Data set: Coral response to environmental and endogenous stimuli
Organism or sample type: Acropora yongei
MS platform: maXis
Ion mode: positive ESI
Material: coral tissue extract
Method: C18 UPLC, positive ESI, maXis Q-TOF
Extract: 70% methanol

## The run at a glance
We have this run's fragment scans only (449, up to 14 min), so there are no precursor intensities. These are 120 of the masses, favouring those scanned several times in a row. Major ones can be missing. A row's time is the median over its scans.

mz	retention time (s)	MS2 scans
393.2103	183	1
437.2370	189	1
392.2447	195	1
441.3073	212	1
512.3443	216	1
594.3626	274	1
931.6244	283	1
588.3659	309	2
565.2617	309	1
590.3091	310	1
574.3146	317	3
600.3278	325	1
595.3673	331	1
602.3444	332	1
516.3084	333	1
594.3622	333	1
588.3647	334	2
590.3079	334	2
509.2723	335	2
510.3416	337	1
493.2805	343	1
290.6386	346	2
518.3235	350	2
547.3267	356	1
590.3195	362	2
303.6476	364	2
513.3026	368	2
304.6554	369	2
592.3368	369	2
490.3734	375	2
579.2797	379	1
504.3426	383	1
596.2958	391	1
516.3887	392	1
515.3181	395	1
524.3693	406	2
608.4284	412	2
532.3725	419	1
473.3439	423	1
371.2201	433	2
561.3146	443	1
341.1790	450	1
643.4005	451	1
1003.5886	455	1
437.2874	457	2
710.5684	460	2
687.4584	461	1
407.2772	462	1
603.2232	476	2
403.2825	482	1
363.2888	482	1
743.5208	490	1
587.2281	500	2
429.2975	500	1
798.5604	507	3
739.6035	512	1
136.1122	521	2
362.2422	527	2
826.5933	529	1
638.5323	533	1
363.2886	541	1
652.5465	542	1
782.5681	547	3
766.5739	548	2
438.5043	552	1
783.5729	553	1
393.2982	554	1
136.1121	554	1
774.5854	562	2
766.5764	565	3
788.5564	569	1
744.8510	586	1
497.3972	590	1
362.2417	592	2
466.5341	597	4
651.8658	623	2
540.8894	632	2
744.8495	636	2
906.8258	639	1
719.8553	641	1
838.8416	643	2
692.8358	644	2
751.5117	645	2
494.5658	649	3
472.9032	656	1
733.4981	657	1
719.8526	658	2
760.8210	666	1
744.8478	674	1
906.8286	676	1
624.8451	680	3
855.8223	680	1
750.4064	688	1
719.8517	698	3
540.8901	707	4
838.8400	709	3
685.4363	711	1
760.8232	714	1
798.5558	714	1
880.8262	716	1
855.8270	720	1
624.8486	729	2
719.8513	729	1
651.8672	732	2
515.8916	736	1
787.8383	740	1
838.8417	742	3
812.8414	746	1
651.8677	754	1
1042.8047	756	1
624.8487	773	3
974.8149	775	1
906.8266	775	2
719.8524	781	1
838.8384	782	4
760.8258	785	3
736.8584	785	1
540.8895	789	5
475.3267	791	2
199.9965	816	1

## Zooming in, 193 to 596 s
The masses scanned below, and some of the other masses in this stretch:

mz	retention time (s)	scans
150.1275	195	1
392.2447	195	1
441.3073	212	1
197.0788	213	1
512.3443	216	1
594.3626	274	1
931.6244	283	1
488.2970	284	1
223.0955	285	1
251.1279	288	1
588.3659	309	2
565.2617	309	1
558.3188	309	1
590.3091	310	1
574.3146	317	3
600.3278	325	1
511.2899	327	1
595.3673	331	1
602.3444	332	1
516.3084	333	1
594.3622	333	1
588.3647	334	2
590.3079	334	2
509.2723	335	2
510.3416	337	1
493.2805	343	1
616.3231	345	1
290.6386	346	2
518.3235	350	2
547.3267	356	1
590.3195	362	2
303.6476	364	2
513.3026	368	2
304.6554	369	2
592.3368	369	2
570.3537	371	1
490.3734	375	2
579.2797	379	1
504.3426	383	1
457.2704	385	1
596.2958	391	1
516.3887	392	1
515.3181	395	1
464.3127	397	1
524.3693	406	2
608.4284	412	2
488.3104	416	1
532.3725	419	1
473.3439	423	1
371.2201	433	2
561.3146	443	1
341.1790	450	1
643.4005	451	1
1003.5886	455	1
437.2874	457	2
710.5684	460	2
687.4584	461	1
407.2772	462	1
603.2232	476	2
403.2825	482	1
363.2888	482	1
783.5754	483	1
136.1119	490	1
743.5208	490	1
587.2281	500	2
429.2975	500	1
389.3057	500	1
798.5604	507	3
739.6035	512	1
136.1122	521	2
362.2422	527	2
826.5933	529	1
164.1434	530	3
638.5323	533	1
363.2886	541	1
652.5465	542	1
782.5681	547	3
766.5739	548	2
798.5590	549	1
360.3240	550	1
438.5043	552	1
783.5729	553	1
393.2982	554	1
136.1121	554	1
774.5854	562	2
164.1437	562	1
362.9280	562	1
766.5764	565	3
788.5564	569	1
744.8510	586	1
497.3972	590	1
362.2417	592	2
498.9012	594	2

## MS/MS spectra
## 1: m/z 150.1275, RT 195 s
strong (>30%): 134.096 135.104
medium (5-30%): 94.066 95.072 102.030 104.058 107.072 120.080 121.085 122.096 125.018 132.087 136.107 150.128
Composition C10H16N+; not identified further. This scan alone may not settle the call.
Peak assignments: 94.066 C6H8N+ (C4H8 lost); 120.080 C8H10N+ (C2H6 lost); 122.096 C8H12N+ (C2H4 lost); 134.096 C9H12N+ (CH4 lost); 150.128 C10H16N+ (precursor)

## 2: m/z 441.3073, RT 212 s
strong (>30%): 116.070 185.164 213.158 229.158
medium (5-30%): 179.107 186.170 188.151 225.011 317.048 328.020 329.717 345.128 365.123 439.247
Likely formula C22H40N4O5 ([M+H]+, ion C22H41N4O5+). This scan alone may not settle the call.
Peak assignments: 116.070 C5H10NO2+; 179.107 C11H15O2+; 185.164 C10H21N2O+; 213.158 C11H21N2O2+; 229.158 C16H21O+

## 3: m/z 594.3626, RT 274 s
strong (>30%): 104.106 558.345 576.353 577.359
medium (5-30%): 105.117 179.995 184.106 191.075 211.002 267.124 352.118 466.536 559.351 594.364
Best ion formula, uncertain: C32H52NO9+.
Peak assignments: 104.106 C5H14NO+; 267.124 C14H19O5+; 558.345 C32H48NO7+ (2 H2O lost); 576.353 C32H50NO8+ (H2O lost); 594.364 C32H52NO9+ (precursor)
Ranked candidates for C32H51NO9 [M+H]+: Protoveratridine, CCC(C)C(=O)OC1CCC2(C)C3CC(O)C4C5(O)C(O)C(O)C6C(CN7CC(C)CCC7C6(C)O)C5CC42OC13O (0.14); CCC(C)C(=O)C12CC(O)C3C4(O)C(O)C(O)C5C(CN6CC(C)CCC6C5(C)O)C4CC34OC1(O)C(O)CCC42C (0.04); something else (0.82)

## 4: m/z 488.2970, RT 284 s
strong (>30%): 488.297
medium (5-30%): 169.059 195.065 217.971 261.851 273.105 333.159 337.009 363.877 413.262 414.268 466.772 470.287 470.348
Best ion formula, uncertain: C26H43NNaO6+. This scan alone may not settle the call.

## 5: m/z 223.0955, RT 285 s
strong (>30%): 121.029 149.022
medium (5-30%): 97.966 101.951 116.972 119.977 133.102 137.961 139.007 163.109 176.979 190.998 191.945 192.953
Best ion formula, uncertain: C12H15O4+. Some main peaks are unassigned, so the spectrum may be mixed.

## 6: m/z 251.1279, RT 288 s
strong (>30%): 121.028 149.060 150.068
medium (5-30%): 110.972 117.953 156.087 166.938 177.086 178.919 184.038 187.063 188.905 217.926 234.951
Likely formula C14H18O4 ([M+H]+, ion C14H19O4+). Some main peaks are unassigned, so the spectrum may be mixed.

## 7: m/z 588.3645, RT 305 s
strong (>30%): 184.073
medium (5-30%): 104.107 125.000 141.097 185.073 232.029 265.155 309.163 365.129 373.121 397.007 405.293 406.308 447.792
Tentatively the lipid PC 22:3 (C30H54NO8P, [M+H]+).
Peak assignments: 104.107 C5H14NO+; 125.000 C2H6O4P+; 184.073 C5H15NO4P+; 265.155 C12H26O4P+

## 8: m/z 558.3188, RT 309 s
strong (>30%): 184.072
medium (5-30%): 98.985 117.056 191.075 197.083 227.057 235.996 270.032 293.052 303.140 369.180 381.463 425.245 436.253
Best ion formula, uncertain: C28H49NO8P+. This scan alone may not settle the call.
Peak assignments: 98.985 H4O4P+; 117.056 C5H9O3+; 184.072 C5H15NO4P+; 303.140 C21H19O2+; 369.180 C19H30O5P+; 425.245 C23H38O5P+; 436.253 C27H34NO4+

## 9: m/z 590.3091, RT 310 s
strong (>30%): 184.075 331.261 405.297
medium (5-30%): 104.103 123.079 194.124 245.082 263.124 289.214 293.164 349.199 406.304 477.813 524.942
Tentatively the lipid PS 22:3 (C28H48NO10P, [M+H]+).
Peak assignments: 123.079 C8H11O+; 245.082 C14H13O4+; 289.214 C19H29O2+; 331.261 C22H35O2+; 349.199 C20H29O5+; 405.297 C25H41O4+; 406.304 C21H45NO4P+

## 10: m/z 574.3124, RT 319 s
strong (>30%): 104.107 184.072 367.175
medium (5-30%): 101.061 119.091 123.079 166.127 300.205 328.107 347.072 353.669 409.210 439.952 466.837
Best ion formula, uncertain: C28H49NO9P+. This scan alone may not settle the call.
Peak assignments: 101.061 C5H9O2+; 104.107 C5H14NO+; 123.079 C8H11O+; 184.072 C5H15NO4P+
Ranked candidates for C28H50NO10P [M+H-H2O]+: 2-(prostaglandin H2)-glycero-3-phosphocholine, CCCCCC(O)C=CC1C2CC(OO2)C1CC=CCCCC(=O)OC(CO)COP(=O)([O-])OCC[N+](C)(C)C (0.13); 2-(prostaglandin E2)-glycero-3-phosphocholine, CCCCCC(O)C=CC1C(O)CC(=O)C1CC=CCCCC(=O)OC(CO)COP(=O)([O-])OCC[N+](C)(C)C (0.13); something else (0.74)

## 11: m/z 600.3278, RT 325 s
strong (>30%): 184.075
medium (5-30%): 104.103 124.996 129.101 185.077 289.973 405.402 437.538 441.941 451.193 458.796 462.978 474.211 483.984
Tentatively the lipid PC 22:5;O (C30H50NO9P, [M+H]+).

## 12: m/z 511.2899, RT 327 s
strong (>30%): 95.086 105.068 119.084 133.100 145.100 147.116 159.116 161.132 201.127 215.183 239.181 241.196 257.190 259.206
Best ion formula, uncertain: C27H43O9+.
Peak assignments: 95.086 C7H11+; 105.068 C8H9+; 119.084 C9H11+; 133.100 C10H13+; 145.100 C11H13+; 147.116 C11H15+; 159.116 C12H15+; 161.132 C12H17+; 201.127 C14H17O+; 239.181 C18H23+; 241.196 C18H25+; 257.190 C18H25O+; 259.206 C18H27O+

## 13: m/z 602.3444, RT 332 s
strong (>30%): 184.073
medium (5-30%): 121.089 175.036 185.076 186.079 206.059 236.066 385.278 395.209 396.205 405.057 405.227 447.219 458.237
Tentatively the lipid PC 22:4;O (C30H52NO9P, [M+H]+).
Peak assignments: 175.036 C3H12O6P+; 184.073 C5H15NO4P+; 236.066 C8H15NO5P+; 447.219 C21H36O8P+

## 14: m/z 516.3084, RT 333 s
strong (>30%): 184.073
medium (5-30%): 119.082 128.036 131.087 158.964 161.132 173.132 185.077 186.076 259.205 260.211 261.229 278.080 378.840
Tentatively the lipid LPC 18:4 (C26H46NO7P, [M+H]+). This scan alone may not settle the call.
Peak assignments: 128.036 C5H6NO3+; 131.087 C10H11+; 161.132 C12H17+; 173.132 C13H17+; 184.073 C5H15NO4P+; 259.205 C18H27O+

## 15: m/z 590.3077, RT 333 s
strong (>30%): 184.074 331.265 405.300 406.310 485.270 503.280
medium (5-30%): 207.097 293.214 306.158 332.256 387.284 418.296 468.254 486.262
Likely the lipid PS 22:3 (C28H48NO10P, [M+H]+). This scan alone may not settle the call.
Peak assignments: 331.265 C22H35O2+; 332.256 C21H34NO2+; 405.300 C25H41O4+; 406.310 C21H45NO4P+; 418.296 C25H40NO4+; 486.262 C24H41NO7P+

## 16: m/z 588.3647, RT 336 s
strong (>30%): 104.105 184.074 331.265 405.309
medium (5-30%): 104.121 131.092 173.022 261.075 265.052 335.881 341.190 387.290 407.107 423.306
Best ion formula, uncertain: C30H55NO8P+. This scan alone may not settle the call.
Peak assignments: 104.105 C5H14NO+; 331.265 C22H35O2+; 341.190 C18H30O4P+; 387.290 C25H39O3+

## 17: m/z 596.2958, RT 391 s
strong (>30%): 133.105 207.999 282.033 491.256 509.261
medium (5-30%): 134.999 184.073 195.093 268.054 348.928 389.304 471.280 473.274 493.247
Tentatively the lipid LPS 22:4 (C28H48NO9P, [M+Na]+). This scan alone may not settle the call.

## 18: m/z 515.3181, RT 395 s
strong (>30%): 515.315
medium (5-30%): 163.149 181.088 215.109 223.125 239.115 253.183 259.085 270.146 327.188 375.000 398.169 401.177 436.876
Best ion formula, uncertain: C25H48NaO9+. Another ion of the same compound would help confirm this.

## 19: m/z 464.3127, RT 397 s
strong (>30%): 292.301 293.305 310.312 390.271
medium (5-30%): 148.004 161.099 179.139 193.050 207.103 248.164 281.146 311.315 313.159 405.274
Best ion formula, uncertain: C23H47NO6P+.

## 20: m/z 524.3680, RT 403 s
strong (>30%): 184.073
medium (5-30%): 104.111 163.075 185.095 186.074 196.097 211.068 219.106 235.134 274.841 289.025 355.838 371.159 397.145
Best ion formula, uncertain: C26H55NO7P+. This scan alone may not settle the call.
Peak assignments: 163.075 C10H11O2+; 184.073 C5H15NO4P+; 196.097 C10H14NO3+; 235.134 C14H19O3+

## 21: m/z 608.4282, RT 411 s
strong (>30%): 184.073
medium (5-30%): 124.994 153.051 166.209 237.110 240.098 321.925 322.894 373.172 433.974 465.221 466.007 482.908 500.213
Likely the lipid PC 23:0 (C31H62NO8P, [M+H]+).
Peak assignments: 237.110 C13H17O4+; 240.098 C8H19NO5P+

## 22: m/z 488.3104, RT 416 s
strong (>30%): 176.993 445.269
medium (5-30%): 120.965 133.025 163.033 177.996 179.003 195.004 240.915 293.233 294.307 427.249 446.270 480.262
Tentatively the lipid LPE O-18:1 (C23H48NO6P, [M+Na]+).
Peak assignments: 445.269 C21H43NaO6P+ (C2H5N lost)

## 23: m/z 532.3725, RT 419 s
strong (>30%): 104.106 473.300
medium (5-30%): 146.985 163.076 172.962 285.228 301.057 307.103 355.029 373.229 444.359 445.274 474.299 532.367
Tentatively the lipid LPC O-18:0 (C26H56NO6P, [M+Na]+).
Peak assignments: 104.106 C5H14NO+; 146.985 C4H4O4P+; 163.076 C10H11O2+; 445.274 C21H43NaO6P+ (C5H13N lost); 473.300 C23H47NaO6P+ (C3H9N lost); 474.299 C22H46NNaO6P+ (C4H10 lost)

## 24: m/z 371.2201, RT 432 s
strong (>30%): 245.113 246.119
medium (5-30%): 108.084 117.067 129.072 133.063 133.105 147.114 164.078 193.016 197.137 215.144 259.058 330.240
Best ion formula, uncertain: C21H32NaO4+.
Peak assignments: 215.144 C15H19O+; 245.113 C13H18NaO3+

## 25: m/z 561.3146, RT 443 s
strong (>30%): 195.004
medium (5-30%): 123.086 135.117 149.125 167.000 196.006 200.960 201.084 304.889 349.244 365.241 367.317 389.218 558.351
Best ion formula, uncertain: C26H51NaO9P+.
Peak assignments: 135.117 C10H15+

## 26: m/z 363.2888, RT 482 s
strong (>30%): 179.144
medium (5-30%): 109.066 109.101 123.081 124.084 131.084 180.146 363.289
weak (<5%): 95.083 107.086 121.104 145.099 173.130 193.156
Best ion formula, uncertain: C23H39O3+.
Peak assignments: 107.086 C8H11+; 109.066 C7H9O+; 109.101 C8H13+; 123.081 C8H11O+; 131.084 C10H11+; 145.099 C11H13+; 179.144 C12H19O+; 363.289 C23H39O3+ (precursor)
Ranked candidates for C23H38O3 [M+H]+: methyl 11-(3,4-dimethyl-5-pentylfuran-2-yl)undec-10-enoate, CCCCCc1oc(C=CCCCCCCCCC(=O)OC)c(C)c1C (0.12); CCCCCc1oc(C=CCCCCCCCCCC(=O)O)c(C)c1C (in silico) (0.05); something else (0.83)

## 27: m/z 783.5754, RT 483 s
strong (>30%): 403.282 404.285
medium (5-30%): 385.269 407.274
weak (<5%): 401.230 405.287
Best ion formula, uncertain: C46H80NaO8+.

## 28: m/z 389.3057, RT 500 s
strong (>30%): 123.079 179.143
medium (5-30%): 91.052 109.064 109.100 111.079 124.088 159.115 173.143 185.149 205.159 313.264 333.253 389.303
Best ion formula, uncertain: C25H41O3+.
Peak assignments: 91.052 C7H7+; 109.064 C7H9O+; 109.100 C8H13+; 111.079 C7H11O+; 123.079 C8H11O+; 179.143 C12H19O+; 205.159 C14H21O+; 389.303 C25H41O3+ (precursor)

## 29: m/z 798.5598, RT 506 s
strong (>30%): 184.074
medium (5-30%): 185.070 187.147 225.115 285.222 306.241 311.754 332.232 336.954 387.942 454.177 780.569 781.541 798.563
Likely the lipid PC 36:4;O (C44H80NO9P, [M+H]+).
Peak assignments: 187.147 C14H19+; 285.222 C20H29O+; 306.241 C19H32NO2+; 332.232 C17H35NO3P+; 781.541 C44H78O9P+ (NH3 lost); 798.563 C44H81NO9P+ (precursor)

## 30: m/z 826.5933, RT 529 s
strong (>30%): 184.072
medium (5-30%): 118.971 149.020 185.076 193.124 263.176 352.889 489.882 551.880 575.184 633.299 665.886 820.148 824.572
Best ion formula, uncertain: C46H85NO9P+.
Peak assignments: 184.072 C5H15NO4P+; 193.124 C12H17O2+; 263.176 C13H28O3P+

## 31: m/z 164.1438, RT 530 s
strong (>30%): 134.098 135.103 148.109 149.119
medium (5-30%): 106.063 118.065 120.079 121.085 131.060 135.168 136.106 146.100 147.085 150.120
Likely formula C11H17N ([M+H]+, ion C11H18N+). This scan alone may not settle the call.
Peak assignments: 106.063 C7H8N+ (C4H10 lost); 120.079 C8H10N+ (C3H8 lost); 134.098 C9H12N+ (C2H6 lost)

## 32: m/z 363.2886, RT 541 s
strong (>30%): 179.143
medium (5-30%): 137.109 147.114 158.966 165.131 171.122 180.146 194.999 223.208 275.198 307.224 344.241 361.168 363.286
Best ion formula, uncertain: C23H39O3+. This scan alone may not settle the call.

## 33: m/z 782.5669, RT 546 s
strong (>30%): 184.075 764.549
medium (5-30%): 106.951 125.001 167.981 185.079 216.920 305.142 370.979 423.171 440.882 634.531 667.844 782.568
Likely the lipid PC 36:4 (C44H80NO8P, [M+H]+).
Peak assignments: 125.001 C2H6O4P+; 782.568 C44H81NO8P+ (precursor)

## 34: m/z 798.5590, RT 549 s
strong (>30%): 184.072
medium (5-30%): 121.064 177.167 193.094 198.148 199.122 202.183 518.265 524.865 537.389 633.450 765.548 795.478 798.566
Best ion formula, uncertain: C44H81NO9P+. This scan alone may not settle the call.
Peak assignments: 121.064 C8H9O+; 184.072 C5H15NO4P+; 198.148 C11H20NO2+; 537.389 C28H58O7P+; 798.566 C44H81NO9P+ (precursor)

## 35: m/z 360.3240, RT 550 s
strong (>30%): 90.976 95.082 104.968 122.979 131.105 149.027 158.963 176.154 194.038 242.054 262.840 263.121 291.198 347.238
Best ion formula, uncertain: C22H43NNaO+. Another ion of the same compound would help confirm this. Some main peaks are unassigned, so the spectrum may be mixed.

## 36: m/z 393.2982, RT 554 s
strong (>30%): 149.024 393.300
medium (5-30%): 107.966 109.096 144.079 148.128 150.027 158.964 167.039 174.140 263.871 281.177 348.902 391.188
Best ion formula, uncertain: C22H42NaO4+. This scan alone may not settle the call.

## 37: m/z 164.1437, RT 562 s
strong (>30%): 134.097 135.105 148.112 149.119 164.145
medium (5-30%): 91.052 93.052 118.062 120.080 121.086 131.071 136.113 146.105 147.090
Likely formula C11H17N ([M+H]+, ion C11H18N+).
Peak assignments: 91.052 C7H7+ (C4H11N lost); 120.080 C8H10N+ (C3H8 lost); 134.097 C9H12N+ (C2H6 lost); 136.113 C9H14N+ (C2H4 lost); 148.112 C10H14N+ (CH4 lost); 164.145 C11H18N+ (precursor)

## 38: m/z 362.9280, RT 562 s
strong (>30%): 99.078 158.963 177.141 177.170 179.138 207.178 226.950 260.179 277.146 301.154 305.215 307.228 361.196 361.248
Reads as salt cluster ion. This scan alone may not settle the call.

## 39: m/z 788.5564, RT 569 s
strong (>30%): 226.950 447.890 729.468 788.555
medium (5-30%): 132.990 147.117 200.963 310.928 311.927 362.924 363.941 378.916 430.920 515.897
Best ion formula, uncertain: C44H80NNaO7P+. Another ion of the same compound would help confirm this. Some main peaks are unassigned, so the spectrum may be mixed.

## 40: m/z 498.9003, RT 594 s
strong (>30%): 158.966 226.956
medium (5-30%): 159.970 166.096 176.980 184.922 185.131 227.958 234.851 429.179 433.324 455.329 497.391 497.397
Reads as salt cluster ion. This scan alone may not settle the call.

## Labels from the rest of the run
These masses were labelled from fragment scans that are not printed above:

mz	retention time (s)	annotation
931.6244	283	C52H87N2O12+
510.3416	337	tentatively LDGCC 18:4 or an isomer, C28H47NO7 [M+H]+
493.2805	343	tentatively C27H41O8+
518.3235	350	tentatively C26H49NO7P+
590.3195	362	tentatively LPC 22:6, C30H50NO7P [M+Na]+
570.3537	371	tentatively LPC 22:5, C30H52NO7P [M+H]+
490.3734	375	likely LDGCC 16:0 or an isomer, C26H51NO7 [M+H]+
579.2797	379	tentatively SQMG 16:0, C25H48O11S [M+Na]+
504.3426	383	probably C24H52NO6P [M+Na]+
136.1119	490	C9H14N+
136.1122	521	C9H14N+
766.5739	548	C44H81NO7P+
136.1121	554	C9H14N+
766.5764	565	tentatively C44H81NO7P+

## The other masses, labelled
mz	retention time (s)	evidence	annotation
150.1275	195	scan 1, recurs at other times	probably C10H16N+ (perhaps background, or a peak's tail)
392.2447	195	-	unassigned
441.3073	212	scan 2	probably C22H40N4O5 [M+H]+
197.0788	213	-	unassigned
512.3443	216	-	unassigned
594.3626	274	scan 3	tentatively C32H52NO9+
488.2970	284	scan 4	tentatively C26H43NNaO6+
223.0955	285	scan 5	tentatively C12H15O4+ (the spectrum may be mixed)
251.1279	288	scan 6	probably C14H18O4 [M+H]+ (the spectrum may be mixed)
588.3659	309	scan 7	tentatively PC 22:3, C30H54NO8P [M+H]+
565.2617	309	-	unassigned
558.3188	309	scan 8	tentatively C28H49NO8P+
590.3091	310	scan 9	tentatively PS 22:3, C28H48NO10P [M+H]+
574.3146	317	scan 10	tentatively C28H49NO9P+
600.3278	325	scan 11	tentatively PC 22:5;O, C30H50NO9P [M+H]+
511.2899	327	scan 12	tentatively C27H43O9+
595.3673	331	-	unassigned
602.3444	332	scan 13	tentatively PC 22:4;O, C30H52NO9P [M+H]+
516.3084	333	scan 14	tentatively LPC 18:4, C26H46NO7P [M+H]+
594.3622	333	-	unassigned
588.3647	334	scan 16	tentatively C30H55NO8P+
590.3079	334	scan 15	likely PS 22:3, C28H48NO10P [M+H]+
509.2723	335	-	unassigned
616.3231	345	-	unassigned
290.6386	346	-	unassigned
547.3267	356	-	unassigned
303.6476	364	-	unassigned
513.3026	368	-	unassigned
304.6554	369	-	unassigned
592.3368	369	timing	probably [M+Na]+ of the molecule that gives 570.3537 (tentatively LPC 22:5)
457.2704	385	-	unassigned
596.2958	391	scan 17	tentatively LPS 22:4, C28H48NO9P [M+Na]+
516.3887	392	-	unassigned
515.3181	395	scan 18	tentatively C25H48NaO9+
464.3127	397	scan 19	tentatively C23H47NO6P+
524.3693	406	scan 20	tentatively C26H55NO7P+
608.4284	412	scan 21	likely PC 23:0, C31H62NO8P [M+H]+
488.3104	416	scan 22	tentatively LPE O-18:1, C23H48NO6P [M+Na]+
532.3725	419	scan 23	tentatively LPC O-18:0, C26H56NO6P [M+Na]+
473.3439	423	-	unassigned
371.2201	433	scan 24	tentatively C21H32NaO4+
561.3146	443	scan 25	tentatively C26H51NaO9P+
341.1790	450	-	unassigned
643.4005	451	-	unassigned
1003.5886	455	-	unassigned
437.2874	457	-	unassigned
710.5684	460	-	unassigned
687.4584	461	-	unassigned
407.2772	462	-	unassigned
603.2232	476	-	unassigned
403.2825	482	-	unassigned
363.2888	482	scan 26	tentatively C23H39O3+
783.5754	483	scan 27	tentatively C46H80NaO8+
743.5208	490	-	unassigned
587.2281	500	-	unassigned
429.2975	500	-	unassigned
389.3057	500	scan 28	tentatively C25H41O3+
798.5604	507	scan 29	likely PC 36:4;O, C44H80NO9P [M+H]+
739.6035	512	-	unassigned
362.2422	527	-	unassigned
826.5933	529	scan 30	tentatively C46H85NO9P+
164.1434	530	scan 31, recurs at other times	probably C11H17N [M+H]+ (perhaps background, or a peak's tail)
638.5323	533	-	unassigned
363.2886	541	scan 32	tentatively C23H39O3+
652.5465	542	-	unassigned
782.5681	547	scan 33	likely PC 36:4, C44H80NO8P [M+H]+
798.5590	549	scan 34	tentatively C44H81NO9P+
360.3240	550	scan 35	tentatively C22H43NNaO+ (the spectrum may be mixed)
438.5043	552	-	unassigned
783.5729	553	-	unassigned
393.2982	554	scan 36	tentatively C22H42NaO4+
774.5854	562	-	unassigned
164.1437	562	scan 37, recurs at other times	probably C11H17N [M+H]+ (perhaps background, or a peak's tail)
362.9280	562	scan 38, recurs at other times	probably a salt cluster ion (perhaps background, or a peak's tail)
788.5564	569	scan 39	tentatively C44H80NNaO7P+ (the spectrum may be mixed)
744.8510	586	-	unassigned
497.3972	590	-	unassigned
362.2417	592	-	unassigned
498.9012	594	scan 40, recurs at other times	probably a salt cluster ion (perhaps background, or a peak's tail)

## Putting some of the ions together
- At 371 s, 2 masses probably come from one molecule, tentatively LPC 22:5 (C30H52NO7P): 570.3537 [M+H]+ and 592.3368 [M+Na]+.